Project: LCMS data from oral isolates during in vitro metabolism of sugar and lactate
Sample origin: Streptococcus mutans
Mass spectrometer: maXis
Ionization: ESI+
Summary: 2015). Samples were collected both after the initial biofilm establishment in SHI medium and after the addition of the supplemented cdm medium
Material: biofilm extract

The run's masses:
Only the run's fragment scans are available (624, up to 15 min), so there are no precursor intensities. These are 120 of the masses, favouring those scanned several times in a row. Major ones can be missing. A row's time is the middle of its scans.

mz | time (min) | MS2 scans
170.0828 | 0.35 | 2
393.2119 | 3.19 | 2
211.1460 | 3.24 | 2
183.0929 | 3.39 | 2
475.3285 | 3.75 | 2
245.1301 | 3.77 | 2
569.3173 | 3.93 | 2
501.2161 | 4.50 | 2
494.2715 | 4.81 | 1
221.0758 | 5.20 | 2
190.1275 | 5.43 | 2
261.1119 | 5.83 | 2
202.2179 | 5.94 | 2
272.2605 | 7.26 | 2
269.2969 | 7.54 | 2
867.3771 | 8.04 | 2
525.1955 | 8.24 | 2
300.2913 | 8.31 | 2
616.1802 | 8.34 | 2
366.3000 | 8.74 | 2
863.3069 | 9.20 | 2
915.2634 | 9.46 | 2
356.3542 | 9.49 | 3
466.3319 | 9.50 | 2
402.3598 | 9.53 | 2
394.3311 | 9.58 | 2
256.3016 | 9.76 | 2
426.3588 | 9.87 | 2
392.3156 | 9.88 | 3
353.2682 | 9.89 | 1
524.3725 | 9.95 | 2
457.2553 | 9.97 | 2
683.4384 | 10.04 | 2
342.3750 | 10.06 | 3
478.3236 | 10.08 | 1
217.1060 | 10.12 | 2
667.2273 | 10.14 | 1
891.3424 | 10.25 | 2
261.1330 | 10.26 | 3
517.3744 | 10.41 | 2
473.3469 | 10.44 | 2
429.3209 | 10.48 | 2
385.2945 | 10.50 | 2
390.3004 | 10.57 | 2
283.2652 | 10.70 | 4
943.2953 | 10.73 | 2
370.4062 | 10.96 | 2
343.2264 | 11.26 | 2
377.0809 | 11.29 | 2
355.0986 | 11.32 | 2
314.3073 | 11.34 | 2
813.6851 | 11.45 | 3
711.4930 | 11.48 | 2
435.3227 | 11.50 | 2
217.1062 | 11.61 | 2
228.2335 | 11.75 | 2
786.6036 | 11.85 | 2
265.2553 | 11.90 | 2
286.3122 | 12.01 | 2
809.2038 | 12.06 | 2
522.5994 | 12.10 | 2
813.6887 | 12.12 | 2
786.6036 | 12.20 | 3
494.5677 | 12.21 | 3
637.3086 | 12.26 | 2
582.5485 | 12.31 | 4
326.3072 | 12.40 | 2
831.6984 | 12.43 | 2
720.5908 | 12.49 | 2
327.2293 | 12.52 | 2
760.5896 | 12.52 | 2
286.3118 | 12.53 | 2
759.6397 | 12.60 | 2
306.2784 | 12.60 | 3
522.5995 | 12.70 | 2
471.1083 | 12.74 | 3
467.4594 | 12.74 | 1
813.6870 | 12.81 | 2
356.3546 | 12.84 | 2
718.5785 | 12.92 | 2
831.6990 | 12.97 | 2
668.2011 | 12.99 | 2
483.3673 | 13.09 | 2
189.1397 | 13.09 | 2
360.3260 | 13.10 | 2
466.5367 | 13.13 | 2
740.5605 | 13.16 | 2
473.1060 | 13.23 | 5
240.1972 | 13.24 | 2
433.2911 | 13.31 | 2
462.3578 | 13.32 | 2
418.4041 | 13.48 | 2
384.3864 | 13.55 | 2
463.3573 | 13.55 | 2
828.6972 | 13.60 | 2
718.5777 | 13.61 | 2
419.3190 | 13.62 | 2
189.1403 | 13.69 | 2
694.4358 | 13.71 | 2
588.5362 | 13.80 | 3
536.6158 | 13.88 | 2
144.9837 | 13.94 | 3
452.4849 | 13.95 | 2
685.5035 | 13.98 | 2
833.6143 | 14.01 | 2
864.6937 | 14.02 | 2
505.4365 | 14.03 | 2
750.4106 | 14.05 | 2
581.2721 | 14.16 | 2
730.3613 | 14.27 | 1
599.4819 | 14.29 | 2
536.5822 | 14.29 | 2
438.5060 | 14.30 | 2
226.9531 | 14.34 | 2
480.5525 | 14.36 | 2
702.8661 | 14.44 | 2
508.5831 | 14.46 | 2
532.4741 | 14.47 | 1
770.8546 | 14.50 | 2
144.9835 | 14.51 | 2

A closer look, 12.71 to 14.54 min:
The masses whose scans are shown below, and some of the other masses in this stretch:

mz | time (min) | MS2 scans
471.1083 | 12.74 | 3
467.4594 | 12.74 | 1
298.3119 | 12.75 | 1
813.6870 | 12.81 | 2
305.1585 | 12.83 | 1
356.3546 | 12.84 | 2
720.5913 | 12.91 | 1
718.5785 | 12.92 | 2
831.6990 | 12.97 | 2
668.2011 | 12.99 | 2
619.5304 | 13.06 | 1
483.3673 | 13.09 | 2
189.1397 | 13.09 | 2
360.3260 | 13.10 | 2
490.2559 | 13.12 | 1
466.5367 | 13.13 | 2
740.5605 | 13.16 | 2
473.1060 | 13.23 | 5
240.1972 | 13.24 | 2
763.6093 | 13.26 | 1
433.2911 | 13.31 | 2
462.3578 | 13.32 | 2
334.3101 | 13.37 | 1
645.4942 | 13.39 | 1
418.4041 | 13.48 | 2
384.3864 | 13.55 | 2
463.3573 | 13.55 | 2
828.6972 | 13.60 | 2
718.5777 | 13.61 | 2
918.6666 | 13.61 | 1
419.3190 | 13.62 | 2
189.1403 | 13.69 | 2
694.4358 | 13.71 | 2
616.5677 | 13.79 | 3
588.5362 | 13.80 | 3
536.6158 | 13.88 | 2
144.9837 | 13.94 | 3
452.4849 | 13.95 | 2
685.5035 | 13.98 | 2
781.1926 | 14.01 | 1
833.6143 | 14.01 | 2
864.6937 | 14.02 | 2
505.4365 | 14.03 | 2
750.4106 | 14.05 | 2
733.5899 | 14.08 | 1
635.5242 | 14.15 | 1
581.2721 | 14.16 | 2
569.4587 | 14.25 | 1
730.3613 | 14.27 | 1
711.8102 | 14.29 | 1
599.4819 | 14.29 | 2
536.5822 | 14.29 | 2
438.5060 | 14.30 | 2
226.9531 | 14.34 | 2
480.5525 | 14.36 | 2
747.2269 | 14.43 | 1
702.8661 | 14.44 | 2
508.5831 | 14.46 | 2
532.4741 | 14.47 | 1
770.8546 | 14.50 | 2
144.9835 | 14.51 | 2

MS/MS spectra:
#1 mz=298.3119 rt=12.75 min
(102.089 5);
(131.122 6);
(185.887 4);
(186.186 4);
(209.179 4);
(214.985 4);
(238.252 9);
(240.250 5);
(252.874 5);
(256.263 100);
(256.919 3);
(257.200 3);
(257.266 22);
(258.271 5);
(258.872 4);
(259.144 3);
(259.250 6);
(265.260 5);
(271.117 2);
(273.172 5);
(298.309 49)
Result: C19H40NO+; most likely C19H39NO as [M+H]+. No structure assigned. Confidence 0.95.
Ranked candidates for C19H39NO [M+H]+: Hexadecanoic acid propylamide, CCCCCCCCCCCCCCCC(=O)NCCC: 0.17 | not listed: 0.83
Assigned peaks: 298.309 C19H40NO+ (precursor) | 256.263 C16H34NO+ (loss of C3H6) | 238.252 C16H32N+ (loss of C3H8O) | 186.186 C11H24NO+ (loss of C8H16)

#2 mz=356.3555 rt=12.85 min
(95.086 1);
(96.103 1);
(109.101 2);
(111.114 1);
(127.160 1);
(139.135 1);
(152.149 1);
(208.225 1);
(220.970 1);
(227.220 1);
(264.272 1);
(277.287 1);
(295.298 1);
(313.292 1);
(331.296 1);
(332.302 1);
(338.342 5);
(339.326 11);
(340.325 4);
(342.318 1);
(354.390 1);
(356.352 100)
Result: C22H46NO2+; most likely C22H45NO2 as [M+H]+. No structure assigned. Confidence 0.98.
Ranked candidates for C22H45NO2 [M+H]+: Arachidoyl Ethanolamide, CCCCCCCCCCCCCCCCCCCC(=O)NCCO: 0.33 | not listed: 0.67
Assigned peaks: 356.352 C22H46NO2+ (precursor) | 339.326 C22H43O2+ (loss of NH3) | 338.342 C22H44NO+ (loss of H2O) | 295.298 C20H39O+ (loss of C2H7NO) | 277.287 C20H37+ | 109.101 C8H13+ | 95.086 C7H11+

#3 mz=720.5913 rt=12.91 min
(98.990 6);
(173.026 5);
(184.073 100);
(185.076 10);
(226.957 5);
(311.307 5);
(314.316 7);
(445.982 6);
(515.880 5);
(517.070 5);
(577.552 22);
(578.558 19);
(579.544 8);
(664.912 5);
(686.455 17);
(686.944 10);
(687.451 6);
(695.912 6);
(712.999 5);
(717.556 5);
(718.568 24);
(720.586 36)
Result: Lipid: PC O-32:0 (C40H82NO7P, [M+H]+). Only the total of carbons and double bonds is known.
Assigned peaks: 720.586 C40H83NO7P+ (precursor) | 184.073 C5H15NO4P+

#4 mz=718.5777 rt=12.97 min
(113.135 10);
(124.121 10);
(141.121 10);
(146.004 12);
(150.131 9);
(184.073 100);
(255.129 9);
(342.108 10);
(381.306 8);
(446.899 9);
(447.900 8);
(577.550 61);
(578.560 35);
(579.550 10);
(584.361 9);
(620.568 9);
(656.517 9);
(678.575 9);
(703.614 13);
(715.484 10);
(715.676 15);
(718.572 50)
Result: Lipid: PC O-32:1 (C40H80NO7P, [M+H]+).
Assigned peaks: 718.572 C40H81NO7P+ (precursor) | 620.568 C36H79NO4P+ (loss of C4H2O3) | 184.073 C5H15NO4P+

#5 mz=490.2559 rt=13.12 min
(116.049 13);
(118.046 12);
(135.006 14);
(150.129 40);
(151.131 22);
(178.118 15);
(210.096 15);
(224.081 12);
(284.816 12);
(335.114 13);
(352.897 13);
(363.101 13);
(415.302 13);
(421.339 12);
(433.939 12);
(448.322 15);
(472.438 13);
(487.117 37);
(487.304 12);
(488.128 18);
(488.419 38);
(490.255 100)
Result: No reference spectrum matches. Formula: undetermined. By mass alone: 150.129 C10H16N+.

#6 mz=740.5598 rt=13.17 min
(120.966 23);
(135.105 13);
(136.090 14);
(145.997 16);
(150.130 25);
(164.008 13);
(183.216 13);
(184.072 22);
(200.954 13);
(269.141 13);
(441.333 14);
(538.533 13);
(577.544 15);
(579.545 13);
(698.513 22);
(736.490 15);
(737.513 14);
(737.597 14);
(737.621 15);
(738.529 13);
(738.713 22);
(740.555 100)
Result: [M+H]+ of PC O-34:4, C42H78NO7P (rule-based lipid annotation). Sum composition; the individual chains are not resolved.
Assigned peaks: 740.555 C42H79NO7P+ (precursor) | 698.513 C39H73NO7P+ (loss of C3H6) | 579.545 C41H71O+ | 538.533 C38H68N+ | 441.333 C22H50O6P+ | 184.072 C5H15NO4P+

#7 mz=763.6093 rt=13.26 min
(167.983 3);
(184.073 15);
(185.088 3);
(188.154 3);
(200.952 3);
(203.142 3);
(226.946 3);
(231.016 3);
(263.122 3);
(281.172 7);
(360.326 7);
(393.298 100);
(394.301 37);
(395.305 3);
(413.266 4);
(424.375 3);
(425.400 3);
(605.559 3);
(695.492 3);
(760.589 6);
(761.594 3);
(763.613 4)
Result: Ion formula C44H84NaO8+; adduct and structure open. Confidence 0.99. Likely class: Fatty Acyls.

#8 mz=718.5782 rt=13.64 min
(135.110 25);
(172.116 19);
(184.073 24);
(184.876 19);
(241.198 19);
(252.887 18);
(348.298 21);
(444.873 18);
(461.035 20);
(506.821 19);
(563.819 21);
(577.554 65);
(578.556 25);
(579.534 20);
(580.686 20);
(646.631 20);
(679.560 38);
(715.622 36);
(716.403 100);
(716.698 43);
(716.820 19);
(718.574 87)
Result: Ion formula probably C40H81NO7P+.

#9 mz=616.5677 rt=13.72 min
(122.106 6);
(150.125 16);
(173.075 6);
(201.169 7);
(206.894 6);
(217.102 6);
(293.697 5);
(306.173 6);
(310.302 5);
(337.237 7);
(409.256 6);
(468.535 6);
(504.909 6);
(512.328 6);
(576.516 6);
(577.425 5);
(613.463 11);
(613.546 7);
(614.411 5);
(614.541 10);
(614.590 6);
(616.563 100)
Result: Ion formula probably C38H75NNaO3+. Another ion of the same compound would help confirm this.

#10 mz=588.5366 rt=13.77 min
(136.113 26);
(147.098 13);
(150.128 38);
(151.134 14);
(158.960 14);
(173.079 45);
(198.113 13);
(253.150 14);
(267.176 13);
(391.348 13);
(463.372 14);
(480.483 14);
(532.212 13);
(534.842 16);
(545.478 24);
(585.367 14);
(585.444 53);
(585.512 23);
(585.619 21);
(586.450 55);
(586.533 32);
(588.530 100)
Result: Ion formula C36H71NNaO3+; adduct and structure open. Another ion of the same compound would help confirm this.

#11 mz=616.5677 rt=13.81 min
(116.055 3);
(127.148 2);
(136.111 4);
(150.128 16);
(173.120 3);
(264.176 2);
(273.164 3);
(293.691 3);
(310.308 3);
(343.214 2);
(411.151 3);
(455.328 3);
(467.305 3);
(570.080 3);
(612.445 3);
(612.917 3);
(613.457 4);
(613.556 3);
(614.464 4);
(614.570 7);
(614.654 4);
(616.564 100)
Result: Ion formula probably C38H75NNaO3+. Another ion of the same compound would help confirm this.

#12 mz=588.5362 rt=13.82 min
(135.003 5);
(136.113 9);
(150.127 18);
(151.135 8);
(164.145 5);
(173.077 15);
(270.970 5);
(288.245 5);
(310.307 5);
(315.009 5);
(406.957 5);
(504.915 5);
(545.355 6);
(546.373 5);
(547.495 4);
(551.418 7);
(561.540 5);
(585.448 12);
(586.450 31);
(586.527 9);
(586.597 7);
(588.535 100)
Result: Ion formula C36H71NNaO3+; adduct and structure open. Another ion of the same compound would help confirm this.

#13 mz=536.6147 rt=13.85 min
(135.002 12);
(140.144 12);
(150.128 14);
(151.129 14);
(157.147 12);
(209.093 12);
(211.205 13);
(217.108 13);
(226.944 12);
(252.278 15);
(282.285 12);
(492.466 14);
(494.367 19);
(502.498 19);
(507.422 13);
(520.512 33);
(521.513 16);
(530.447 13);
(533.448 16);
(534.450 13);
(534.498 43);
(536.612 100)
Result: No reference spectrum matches. Formula: undetermined. By mass alone: 150.128 C10H16N+, 140.144 C9H18N+.

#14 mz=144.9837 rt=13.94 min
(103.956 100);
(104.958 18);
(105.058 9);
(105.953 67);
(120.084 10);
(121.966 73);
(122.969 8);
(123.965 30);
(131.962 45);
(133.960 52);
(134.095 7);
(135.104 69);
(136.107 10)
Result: Reads as inorganic or metal-containing ion. Confidence 0.80.

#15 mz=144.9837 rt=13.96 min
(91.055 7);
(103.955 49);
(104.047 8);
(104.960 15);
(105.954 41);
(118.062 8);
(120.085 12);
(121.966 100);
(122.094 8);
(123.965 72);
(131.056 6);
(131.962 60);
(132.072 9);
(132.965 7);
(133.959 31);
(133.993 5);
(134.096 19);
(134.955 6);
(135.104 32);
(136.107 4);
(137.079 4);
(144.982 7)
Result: Reads as inorganic or metal-containing ion. Confidence 0.80.

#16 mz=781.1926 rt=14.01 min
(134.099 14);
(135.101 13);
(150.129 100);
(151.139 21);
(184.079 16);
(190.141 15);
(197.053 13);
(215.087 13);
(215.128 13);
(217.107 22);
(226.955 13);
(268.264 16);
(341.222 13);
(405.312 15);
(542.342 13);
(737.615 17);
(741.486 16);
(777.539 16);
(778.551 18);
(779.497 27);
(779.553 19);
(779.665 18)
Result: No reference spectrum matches. Formula: undetermined. By mass alone: 150.129 C10H16N+, 135.101 C6H15O3+.

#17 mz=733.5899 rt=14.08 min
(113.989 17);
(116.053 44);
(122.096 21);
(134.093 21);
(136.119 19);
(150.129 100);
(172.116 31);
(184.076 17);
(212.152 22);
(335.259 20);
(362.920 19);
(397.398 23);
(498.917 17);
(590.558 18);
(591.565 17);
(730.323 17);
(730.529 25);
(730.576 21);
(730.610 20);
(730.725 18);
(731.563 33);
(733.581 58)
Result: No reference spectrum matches. Formula: undetermined. By mass alone: 150.129 C10H16N+.

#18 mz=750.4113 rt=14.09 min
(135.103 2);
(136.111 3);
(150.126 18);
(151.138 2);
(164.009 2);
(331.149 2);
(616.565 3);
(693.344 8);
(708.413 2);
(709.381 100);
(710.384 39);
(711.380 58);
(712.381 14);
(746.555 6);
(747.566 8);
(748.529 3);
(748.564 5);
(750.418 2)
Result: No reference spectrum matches. Ranked ion formulas (unconfirmed): C39H60NO13+, score 0.08.

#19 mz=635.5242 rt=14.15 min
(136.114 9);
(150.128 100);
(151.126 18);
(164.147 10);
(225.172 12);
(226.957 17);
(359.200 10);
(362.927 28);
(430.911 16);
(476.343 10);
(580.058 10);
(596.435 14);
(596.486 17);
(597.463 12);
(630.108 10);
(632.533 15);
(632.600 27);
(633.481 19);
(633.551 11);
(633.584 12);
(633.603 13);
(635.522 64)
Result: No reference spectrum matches. Formula: undetermined. By mass alone: 150.128 C10H16N+, 136.114 C9H14N+.

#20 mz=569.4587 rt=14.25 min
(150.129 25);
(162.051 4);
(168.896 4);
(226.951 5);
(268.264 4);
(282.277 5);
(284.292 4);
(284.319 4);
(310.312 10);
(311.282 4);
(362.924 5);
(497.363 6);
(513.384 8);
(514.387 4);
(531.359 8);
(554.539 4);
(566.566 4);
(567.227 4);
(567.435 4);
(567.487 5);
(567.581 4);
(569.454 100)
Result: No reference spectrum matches. Formula: undetermined. By mass alone: 150.129 C10H16N+.

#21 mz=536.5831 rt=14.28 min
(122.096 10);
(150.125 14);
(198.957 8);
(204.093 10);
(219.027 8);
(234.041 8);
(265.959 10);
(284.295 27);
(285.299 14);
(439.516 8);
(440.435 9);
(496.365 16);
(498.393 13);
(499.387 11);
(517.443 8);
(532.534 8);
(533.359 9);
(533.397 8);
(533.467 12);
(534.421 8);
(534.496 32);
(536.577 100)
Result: Ion formula probably C36H74NO+. This scan alone may not settle the call.

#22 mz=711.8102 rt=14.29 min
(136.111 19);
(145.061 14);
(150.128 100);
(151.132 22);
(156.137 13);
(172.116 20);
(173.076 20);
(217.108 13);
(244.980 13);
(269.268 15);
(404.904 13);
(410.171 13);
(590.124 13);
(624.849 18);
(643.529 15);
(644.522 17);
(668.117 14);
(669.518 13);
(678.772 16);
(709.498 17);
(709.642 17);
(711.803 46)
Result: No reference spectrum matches. Formula: undetermined. By mass alone: 150.128 C10H16N+.

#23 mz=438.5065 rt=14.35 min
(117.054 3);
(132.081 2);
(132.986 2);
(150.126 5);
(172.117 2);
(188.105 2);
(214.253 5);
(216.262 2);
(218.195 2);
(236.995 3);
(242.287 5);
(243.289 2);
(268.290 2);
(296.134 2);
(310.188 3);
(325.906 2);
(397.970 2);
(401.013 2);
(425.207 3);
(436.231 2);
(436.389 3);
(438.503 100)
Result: Ion formula probably C30H64N+. This scan alone may not settle the call.

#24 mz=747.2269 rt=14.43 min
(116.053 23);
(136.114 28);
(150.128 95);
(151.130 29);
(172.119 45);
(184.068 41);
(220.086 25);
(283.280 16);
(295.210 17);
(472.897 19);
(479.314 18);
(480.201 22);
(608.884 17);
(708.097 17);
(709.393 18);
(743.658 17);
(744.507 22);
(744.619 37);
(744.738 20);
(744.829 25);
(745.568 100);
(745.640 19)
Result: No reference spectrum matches. Formula: undetermined. By mass alone: 150.128 C10H16N+, 136.114 C9H14N+.

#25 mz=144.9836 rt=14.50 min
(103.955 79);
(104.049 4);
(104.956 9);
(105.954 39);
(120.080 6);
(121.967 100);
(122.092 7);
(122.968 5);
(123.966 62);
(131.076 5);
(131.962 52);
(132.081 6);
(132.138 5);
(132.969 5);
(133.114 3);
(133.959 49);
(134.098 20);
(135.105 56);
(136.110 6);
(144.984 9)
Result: Reads as inorganic or metal-containing ion. Confidence 0.80.

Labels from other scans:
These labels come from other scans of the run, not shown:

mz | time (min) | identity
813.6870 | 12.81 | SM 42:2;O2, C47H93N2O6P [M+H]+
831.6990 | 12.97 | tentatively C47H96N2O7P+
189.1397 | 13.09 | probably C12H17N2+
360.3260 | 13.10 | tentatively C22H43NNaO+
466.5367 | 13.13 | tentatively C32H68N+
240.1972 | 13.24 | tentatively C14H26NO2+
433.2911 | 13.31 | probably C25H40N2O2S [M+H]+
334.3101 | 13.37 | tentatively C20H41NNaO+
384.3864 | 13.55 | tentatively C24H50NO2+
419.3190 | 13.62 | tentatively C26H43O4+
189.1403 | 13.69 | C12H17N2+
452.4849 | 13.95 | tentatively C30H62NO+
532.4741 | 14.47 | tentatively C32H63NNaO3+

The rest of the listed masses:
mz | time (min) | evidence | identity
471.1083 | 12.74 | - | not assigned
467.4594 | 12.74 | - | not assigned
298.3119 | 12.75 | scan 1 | probably C19H39NO [M+H]+
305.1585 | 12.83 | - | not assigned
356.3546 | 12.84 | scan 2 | probably C22H45NO2 [M+H]+
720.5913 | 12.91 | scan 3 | PC O-32:0, C40H82NO7P [M+H]+
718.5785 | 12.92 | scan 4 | PC O-32:1, C40H80NO7P [M+H]+
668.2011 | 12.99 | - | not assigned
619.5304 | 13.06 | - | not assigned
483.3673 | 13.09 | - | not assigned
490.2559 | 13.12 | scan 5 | not assigned
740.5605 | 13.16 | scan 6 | PC O-34:4, C42H78NO7P [M+H]+
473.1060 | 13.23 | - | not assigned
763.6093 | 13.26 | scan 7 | C44H84NaO8+
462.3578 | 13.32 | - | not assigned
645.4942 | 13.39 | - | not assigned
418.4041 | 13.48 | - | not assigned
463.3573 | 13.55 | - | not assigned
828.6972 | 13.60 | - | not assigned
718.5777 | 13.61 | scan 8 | tentatively C40H81NO7P+
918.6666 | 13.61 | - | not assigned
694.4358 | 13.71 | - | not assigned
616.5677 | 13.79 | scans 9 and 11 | tentatively C38H75NNaO3+
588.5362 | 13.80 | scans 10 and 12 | probably C36H71NNaO3+
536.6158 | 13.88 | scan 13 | not assigned
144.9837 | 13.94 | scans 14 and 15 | probably an inorganic or metal-containing ion
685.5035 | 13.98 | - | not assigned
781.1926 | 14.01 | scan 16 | not assigned
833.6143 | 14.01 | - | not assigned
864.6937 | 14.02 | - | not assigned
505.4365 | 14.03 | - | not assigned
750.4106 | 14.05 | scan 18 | not assigned
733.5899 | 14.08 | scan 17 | not assigned
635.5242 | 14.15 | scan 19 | not assigned
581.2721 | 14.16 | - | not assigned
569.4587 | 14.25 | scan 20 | not assigned
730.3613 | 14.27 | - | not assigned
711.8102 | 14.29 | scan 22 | not assigned
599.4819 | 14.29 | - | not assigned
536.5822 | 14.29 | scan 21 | tentatively C36H74NO+
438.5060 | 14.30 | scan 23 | tentatively C30H64N+
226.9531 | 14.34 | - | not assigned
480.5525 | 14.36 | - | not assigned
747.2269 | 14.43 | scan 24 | not assigned
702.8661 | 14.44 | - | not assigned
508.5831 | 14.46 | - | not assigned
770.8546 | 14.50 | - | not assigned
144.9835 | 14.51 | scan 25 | probably an inorganic or metal-containing ion